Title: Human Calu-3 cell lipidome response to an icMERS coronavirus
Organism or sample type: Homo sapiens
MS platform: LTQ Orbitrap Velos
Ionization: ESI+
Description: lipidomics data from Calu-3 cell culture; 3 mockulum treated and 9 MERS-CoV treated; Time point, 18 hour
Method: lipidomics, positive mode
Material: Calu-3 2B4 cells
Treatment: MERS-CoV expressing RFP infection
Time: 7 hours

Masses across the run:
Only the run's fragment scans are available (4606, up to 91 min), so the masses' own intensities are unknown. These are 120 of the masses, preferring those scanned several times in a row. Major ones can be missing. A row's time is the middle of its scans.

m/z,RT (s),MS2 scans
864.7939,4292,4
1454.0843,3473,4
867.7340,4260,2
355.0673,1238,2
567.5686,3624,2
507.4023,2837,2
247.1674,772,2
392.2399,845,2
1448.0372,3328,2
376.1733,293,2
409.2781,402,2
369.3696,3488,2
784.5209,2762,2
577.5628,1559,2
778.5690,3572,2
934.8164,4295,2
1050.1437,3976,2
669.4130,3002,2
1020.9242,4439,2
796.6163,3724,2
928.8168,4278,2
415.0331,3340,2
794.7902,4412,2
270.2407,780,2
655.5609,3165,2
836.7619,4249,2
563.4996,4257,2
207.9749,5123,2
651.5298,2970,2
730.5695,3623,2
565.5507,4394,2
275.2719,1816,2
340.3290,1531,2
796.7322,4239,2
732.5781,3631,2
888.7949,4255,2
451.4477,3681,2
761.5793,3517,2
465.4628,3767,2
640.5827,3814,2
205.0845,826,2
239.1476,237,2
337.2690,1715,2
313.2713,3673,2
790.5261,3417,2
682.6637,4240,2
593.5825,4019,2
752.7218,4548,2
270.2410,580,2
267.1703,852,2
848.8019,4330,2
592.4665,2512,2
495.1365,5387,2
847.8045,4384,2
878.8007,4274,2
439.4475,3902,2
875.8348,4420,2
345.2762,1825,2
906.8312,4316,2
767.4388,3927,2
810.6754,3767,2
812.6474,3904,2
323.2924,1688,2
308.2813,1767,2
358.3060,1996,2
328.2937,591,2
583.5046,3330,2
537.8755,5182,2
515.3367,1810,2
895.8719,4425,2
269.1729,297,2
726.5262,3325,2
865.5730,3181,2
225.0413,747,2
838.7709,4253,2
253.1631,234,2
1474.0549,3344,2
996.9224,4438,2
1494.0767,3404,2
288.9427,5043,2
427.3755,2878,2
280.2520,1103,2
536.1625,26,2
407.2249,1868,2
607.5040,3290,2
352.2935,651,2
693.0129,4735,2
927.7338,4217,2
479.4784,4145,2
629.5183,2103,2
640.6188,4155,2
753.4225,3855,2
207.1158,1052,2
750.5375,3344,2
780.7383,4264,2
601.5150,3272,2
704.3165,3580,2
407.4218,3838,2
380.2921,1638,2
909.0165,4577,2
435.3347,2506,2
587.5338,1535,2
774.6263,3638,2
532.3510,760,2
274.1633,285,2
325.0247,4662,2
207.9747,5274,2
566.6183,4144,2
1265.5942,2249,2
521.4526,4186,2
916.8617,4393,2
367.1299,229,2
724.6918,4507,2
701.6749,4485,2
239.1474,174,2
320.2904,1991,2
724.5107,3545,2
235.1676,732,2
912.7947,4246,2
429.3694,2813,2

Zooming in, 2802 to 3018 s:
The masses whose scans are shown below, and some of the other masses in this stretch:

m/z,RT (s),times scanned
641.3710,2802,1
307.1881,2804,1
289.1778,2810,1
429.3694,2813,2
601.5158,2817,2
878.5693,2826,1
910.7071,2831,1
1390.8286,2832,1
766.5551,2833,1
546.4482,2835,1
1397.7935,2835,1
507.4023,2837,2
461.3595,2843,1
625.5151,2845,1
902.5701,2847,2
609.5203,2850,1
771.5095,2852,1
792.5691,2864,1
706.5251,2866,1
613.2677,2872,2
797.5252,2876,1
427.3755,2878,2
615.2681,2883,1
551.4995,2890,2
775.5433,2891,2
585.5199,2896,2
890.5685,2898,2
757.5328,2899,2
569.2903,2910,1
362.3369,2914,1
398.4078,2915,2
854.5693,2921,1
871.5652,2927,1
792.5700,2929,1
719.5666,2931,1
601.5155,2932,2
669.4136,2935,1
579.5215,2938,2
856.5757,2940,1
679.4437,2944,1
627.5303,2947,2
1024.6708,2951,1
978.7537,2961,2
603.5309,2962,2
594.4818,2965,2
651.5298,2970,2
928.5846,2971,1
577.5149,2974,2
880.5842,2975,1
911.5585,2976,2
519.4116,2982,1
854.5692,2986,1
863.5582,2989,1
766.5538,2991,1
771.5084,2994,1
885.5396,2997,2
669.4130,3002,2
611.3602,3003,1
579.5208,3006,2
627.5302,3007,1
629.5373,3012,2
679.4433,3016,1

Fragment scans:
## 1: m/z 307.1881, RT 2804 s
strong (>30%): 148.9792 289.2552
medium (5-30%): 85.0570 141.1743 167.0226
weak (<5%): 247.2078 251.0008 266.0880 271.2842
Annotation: Best ion formula, uncertain: C18H27O4+. This ion alone may not settle the call. Some main peaks are unassigned, so the spectrum may be mixed.

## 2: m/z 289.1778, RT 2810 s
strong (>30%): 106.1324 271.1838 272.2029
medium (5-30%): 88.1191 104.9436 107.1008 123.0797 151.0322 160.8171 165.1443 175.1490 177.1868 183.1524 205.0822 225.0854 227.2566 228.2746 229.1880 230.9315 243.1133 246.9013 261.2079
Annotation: Best ion formula, uncertain: C18H25O3+. This scan alone may not settle the call. Some main peaks are unassigned, so the spectrum may be mixed.

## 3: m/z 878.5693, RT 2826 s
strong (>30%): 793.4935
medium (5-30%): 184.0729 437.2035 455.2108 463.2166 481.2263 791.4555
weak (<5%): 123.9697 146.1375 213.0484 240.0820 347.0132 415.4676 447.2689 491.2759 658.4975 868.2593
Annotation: Best ion formula, uncertain: C45H85NO13P+. This ion alone may not settle the call.

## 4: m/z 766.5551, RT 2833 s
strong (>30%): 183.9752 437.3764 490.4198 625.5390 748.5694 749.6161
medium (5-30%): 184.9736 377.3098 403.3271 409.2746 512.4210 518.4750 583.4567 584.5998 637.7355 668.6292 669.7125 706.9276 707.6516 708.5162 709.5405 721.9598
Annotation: Best ion formula, uncertain: C40H81NO10P+. This scan alone may not settle the call.
Peak assignments:
  m/z 708.5162 C37H75NO9P+ (loss of C3H6O)
  m/z 625.5390 C38H73O6+ (loss of C2H8NO4P)
  m/z 583.4567 C34H63O7+
  m/z 518.4750 C30H64NO5+
  m/z 512.4210 C30H59NO3P+

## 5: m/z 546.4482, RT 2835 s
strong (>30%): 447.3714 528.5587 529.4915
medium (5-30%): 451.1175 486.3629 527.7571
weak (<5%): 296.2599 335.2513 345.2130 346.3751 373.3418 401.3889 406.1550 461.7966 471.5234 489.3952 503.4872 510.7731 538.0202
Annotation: Best ion formula, uncertain: C34H60NO4+. This scan alone may not settle the call.

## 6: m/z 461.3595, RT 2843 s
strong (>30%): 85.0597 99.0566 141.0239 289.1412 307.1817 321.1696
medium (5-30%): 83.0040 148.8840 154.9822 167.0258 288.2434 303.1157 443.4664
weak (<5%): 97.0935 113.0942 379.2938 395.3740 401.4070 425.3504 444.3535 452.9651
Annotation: Ion formula C29H49O4+; adduct and structure open. This scan alone may not settle the call. Some main peaks are unassigned, so the spectrum may be mixed.

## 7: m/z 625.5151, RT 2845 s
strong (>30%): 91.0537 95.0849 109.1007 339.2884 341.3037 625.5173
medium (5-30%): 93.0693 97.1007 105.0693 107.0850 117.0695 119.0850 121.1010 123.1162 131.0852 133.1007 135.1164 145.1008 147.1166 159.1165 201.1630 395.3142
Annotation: Best ion formula, uncertain: C41H69O4+.
Peak assignments:
  m/z 625.5173 C41H69O4+ (precursor)
  m/z 395.3142 C24H43O4+
  m/z 341.3037 C21H41O3+
  m/z 339.2884 C21H39O3+
  m/z 201.1630 C15H21+
  m/z 159.1165 C12H15+
  m/z 147.1166 C11H15+
  m/z 145.1008 C11H13+
  m/z 135.1164 C10H15+
  m/z 133.1007 C10H13+
  m/z 131.0852 C10H11+
  m/z 123.1162 C9H15+
  m/z 121.1010 C9H13+
  m/z 119.0850 C9H11+
  m/z 117.0695 C9H9+
  m/z 109.1007 C8H13+
  m/z 107.0850 C8H11+
  m/z 105.0693 C8H9+
  m/z 97.1007 C7H13+
  m/z 95.0849 C7H11+
  m/z 93.0693 C7H9+
  m/z 91.0537 C7H7+

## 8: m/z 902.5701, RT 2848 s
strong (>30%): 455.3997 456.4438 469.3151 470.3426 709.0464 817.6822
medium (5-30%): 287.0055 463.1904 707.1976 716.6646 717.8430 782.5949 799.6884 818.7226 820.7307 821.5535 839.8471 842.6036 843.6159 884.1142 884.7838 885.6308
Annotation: Best ion formula, uncertain: C47H85NO13P+. This scan alone may not settle the call.

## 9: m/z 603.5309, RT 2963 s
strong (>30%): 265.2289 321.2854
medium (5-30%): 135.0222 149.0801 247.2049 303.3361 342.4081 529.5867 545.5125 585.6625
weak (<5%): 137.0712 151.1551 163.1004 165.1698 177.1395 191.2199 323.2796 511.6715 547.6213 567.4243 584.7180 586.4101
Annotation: Best ion formula, uncertain: C39H71O4+.

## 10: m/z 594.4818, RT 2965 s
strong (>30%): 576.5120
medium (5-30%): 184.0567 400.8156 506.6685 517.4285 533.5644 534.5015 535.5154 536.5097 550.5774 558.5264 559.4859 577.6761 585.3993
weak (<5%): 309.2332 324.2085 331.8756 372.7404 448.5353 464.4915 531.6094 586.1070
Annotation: Ion formula C32H69NO6P+; adduct and structure open. This scan alone may not settle the call.

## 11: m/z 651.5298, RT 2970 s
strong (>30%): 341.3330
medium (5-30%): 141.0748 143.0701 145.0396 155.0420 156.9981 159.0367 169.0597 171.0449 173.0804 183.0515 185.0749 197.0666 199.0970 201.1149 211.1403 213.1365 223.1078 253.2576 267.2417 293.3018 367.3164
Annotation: Ion formula C43H71O4+; adduct and structure open. This scan alone may not settle the call. Some main peaks are unassigned, so the spectrum may be mixed.

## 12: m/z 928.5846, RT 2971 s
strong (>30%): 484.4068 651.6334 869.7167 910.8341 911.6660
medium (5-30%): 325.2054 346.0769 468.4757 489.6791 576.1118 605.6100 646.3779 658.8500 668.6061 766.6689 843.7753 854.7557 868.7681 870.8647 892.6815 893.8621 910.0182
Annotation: Best ion formula, uncertain: C49H87NO13P+.

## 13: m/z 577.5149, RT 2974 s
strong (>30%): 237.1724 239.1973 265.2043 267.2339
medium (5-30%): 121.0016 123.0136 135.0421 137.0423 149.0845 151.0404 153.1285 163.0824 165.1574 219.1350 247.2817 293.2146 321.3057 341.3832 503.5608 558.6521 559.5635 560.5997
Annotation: Best ion formula, uncertain: C37H69O4+. This scan alone may not settle the call.

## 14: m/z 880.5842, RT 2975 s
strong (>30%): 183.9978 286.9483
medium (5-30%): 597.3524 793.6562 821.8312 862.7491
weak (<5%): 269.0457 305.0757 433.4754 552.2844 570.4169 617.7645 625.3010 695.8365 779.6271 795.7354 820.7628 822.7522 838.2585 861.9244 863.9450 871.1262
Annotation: Best ion formula, uncertain: C45H87NO13P+. This ion alone may not settle the call.

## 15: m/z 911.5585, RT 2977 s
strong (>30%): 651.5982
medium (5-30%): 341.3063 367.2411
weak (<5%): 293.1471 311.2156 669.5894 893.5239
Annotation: Likely formula C49H83O13P ([M+H]+, ion C49H84O13P+). Class: Glycerophospholipids. This scan alone may not settle the call.
Peak assignments:
  m/z 367.2411 C28H31+

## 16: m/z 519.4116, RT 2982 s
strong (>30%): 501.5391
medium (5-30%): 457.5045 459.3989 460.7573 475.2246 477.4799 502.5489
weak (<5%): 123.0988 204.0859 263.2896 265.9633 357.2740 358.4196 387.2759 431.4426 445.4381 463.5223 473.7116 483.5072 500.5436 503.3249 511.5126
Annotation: Best ion formula, uncertain: C31H55N2O4+. This scan alone may not settle the call.

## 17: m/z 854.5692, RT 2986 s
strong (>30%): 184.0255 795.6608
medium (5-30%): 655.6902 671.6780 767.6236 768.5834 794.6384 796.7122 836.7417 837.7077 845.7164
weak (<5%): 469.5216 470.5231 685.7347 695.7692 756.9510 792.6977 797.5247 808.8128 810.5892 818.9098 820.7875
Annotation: Best ion formula, uncertain: C43H85NO13P+. This ion alone may not settle the call. Some main peaks are unassigned, so the spectrum may be mixed.

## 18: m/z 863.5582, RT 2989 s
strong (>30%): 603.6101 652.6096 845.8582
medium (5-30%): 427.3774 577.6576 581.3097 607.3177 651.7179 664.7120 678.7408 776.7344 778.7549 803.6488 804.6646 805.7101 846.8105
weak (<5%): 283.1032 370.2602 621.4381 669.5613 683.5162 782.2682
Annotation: Best ion formula, uncertain: C50H80NaO10+.

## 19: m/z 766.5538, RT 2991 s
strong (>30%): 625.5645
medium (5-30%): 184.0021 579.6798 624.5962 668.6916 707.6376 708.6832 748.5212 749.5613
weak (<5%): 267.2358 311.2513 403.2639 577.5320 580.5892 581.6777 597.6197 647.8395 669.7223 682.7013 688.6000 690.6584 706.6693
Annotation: Best ion formula, uncertain: C40H81NO10P+.
Peak assignments:
  m/z 625.5645 C39H78O3P+ (loss of CH3NO7)

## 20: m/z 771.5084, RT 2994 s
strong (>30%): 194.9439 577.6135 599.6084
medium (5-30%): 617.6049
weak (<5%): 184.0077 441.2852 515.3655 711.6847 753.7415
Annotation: Best ion formula, uncertain: C42H76O10P+. This scan alone may not settle the call. Some main peaks are unassigned, so the spectrum may be mixed.

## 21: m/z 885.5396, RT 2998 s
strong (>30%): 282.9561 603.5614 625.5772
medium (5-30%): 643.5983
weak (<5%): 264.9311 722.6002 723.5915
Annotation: Ion formula C45H83NaO13P+; adduct and structure open. This scan alone may not settle the call.

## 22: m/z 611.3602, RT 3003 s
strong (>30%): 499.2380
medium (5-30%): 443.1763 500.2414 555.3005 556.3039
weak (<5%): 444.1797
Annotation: Best ion formula, uncertain: C40H52O3P+. Class: Benzene and substituted derivatives.
Chance of each structure for C40H51O3P [M+H]+:
  0.10 CC(C)(C)c1ccc(OP(Oc2ccc(-c3ccccc3)cc2)Oc2ccc(C(C)(C)C)cc2C(C)(C)C)c(C(C)(C)C)c1 (in silico)
  0.90 not listed
Peak assignments:
  m/z 555.3005 C36H44O3P+ (loss of C4H8)
  m/z 499.2380 C32H36O3P+ (loss of C8H16)
  m/z 443.1763 C28H28O3P+ (loss of C12H24)

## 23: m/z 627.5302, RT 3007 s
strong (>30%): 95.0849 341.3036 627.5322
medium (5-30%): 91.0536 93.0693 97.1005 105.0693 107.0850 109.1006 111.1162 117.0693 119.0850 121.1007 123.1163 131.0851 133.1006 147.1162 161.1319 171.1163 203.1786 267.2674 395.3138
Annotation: Best ion formula, uncertain: C41H71O4+.
Peak assignments:
  m/z 627.5322 C41H71O4+ (precursor)
  m/z 395.3138 C24H43O4+
  m/z 341.3036 C21H41O3+
  m/z 267.2674 C18H35O+
  m/z 203.1786 C15H23+
  m/z 171.1163 C13H15+
  m/z 161.1319 C12H17+
  m/z 147.1162 C11H15+
  m/z 133.1006 C10H13+
  m/z 131.0851 C10H11+
  m/z 123.1163 C9H15+
  m/z 121.1007 C9H13+
  m/z 119.0850 C9H11+
  m/z 117.0693 C9H9+
  m/z 111.1162 C8H15+
  m/z 109.1006 C8H13+
  m/z 107.0850 C8H11+
  m/z 105.0693 C8H9+
  m/z 97.1005 C7H13+
  m/z 95.0849 C7H11+
  m/z 93.0693 C7H9+
  m/z 91.0536 C7H7+

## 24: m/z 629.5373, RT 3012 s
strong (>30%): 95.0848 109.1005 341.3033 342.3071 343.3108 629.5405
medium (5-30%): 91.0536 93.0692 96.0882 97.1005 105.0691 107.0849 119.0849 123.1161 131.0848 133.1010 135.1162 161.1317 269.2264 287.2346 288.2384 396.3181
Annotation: Best ion formula, uncertain: C41H71O4+. The selected precursor is its M+2 isotope peak.

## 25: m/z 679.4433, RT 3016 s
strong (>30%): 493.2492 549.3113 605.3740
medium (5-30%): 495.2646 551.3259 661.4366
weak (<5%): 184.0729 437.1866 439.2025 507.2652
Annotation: Candidate ion formulas, none certain: C42H64O5P+ 0.45; C32H63N4O11+ 0.13. Neutral losses: H2O to 661.4366.

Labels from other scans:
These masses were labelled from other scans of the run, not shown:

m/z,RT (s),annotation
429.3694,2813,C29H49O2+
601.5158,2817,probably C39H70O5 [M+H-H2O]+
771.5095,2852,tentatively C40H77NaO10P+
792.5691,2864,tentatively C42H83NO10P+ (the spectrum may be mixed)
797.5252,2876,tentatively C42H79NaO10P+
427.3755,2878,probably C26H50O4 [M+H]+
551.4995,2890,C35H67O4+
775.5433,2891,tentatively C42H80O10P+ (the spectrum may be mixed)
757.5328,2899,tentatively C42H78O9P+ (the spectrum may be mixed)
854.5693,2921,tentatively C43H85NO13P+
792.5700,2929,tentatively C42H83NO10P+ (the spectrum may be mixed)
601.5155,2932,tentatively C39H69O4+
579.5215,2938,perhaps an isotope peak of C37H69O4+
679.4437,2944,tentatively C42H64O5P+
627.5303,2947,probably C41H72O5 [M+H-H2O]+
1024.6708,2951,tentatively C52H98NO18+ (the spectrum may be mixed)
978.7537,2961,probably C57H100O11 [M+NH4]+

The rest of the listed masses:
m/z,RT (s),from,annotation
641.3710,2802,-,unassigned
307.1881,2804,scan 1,tentatively C18H27O4+ (the spectrum may be mixed)
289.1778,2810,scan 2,tentatively C18H25O3+ (the spectrum may be mixed)
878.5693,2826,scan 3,tentatively C45H85NO13P+
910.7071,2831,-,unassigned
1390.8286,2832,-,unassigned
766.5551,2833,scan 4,tentatively C40H81NO10P+
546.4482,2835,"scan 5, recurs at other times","tentatively C34H60NO4+ (perhaps background, or a peak's tail)"
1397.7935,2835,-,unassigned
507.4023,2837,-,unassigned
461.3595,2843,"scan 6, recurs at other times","probably C29H49O4+ (the spectrum may be mixed) (perhaps background, or a peak's tail)"
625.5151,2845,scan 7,tentatively C41H69O4+
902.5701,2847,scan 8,tentatively C47H85NO13P+
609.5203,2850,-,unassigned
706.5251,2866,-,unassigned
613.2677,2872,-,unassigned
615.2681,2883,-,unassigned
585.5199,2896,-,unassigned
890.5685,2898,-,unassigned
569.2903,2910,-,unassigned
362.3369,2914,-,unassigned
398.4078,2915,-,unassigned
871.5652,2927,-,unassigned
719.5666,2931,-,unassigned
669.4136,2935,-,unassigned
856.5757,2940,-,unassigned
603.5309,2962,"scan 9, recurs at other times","tentatively C39H71O4+ (perhaps background, or a peak's tail)"
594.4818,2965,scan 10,probably C32H69NO6P+
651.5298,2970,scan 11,probably C43H71O4+ (the spectrum may be mixed)
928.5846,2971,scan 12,tentatively C49H87NO13P+
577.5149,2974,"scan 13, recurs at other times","tentatively C37H69O4+ (perhaps background, or a peak's tail)"
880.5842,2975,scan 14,tentatively C45H87NO13P+
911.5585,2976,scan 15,probably C49H83O13P [M+H]+
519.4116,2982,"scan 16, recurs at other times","tentatively C31H55N2O4+ (perhaps background, or a peak's tail)"
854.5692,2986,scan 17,tentatively C43H85NO13P+ (the spectrum may be mixed)
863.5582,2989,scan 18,tentatively C50H80NaO10+
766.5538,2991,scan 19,tentatively C40H81NO10P+
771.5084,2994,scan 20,tentatively C42H76O10P+ (the spectrum may be mixed)
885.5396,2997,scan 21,probably C45H83NaO13P+
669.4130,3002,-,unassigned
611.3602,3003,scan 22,tentatively C40H52O3P+
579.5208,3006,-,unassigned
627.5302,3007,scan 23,tentatively C41H71O4+
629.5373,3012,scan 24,perhaps an isotope peak of C41H71O4+
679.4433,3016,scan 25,unassigned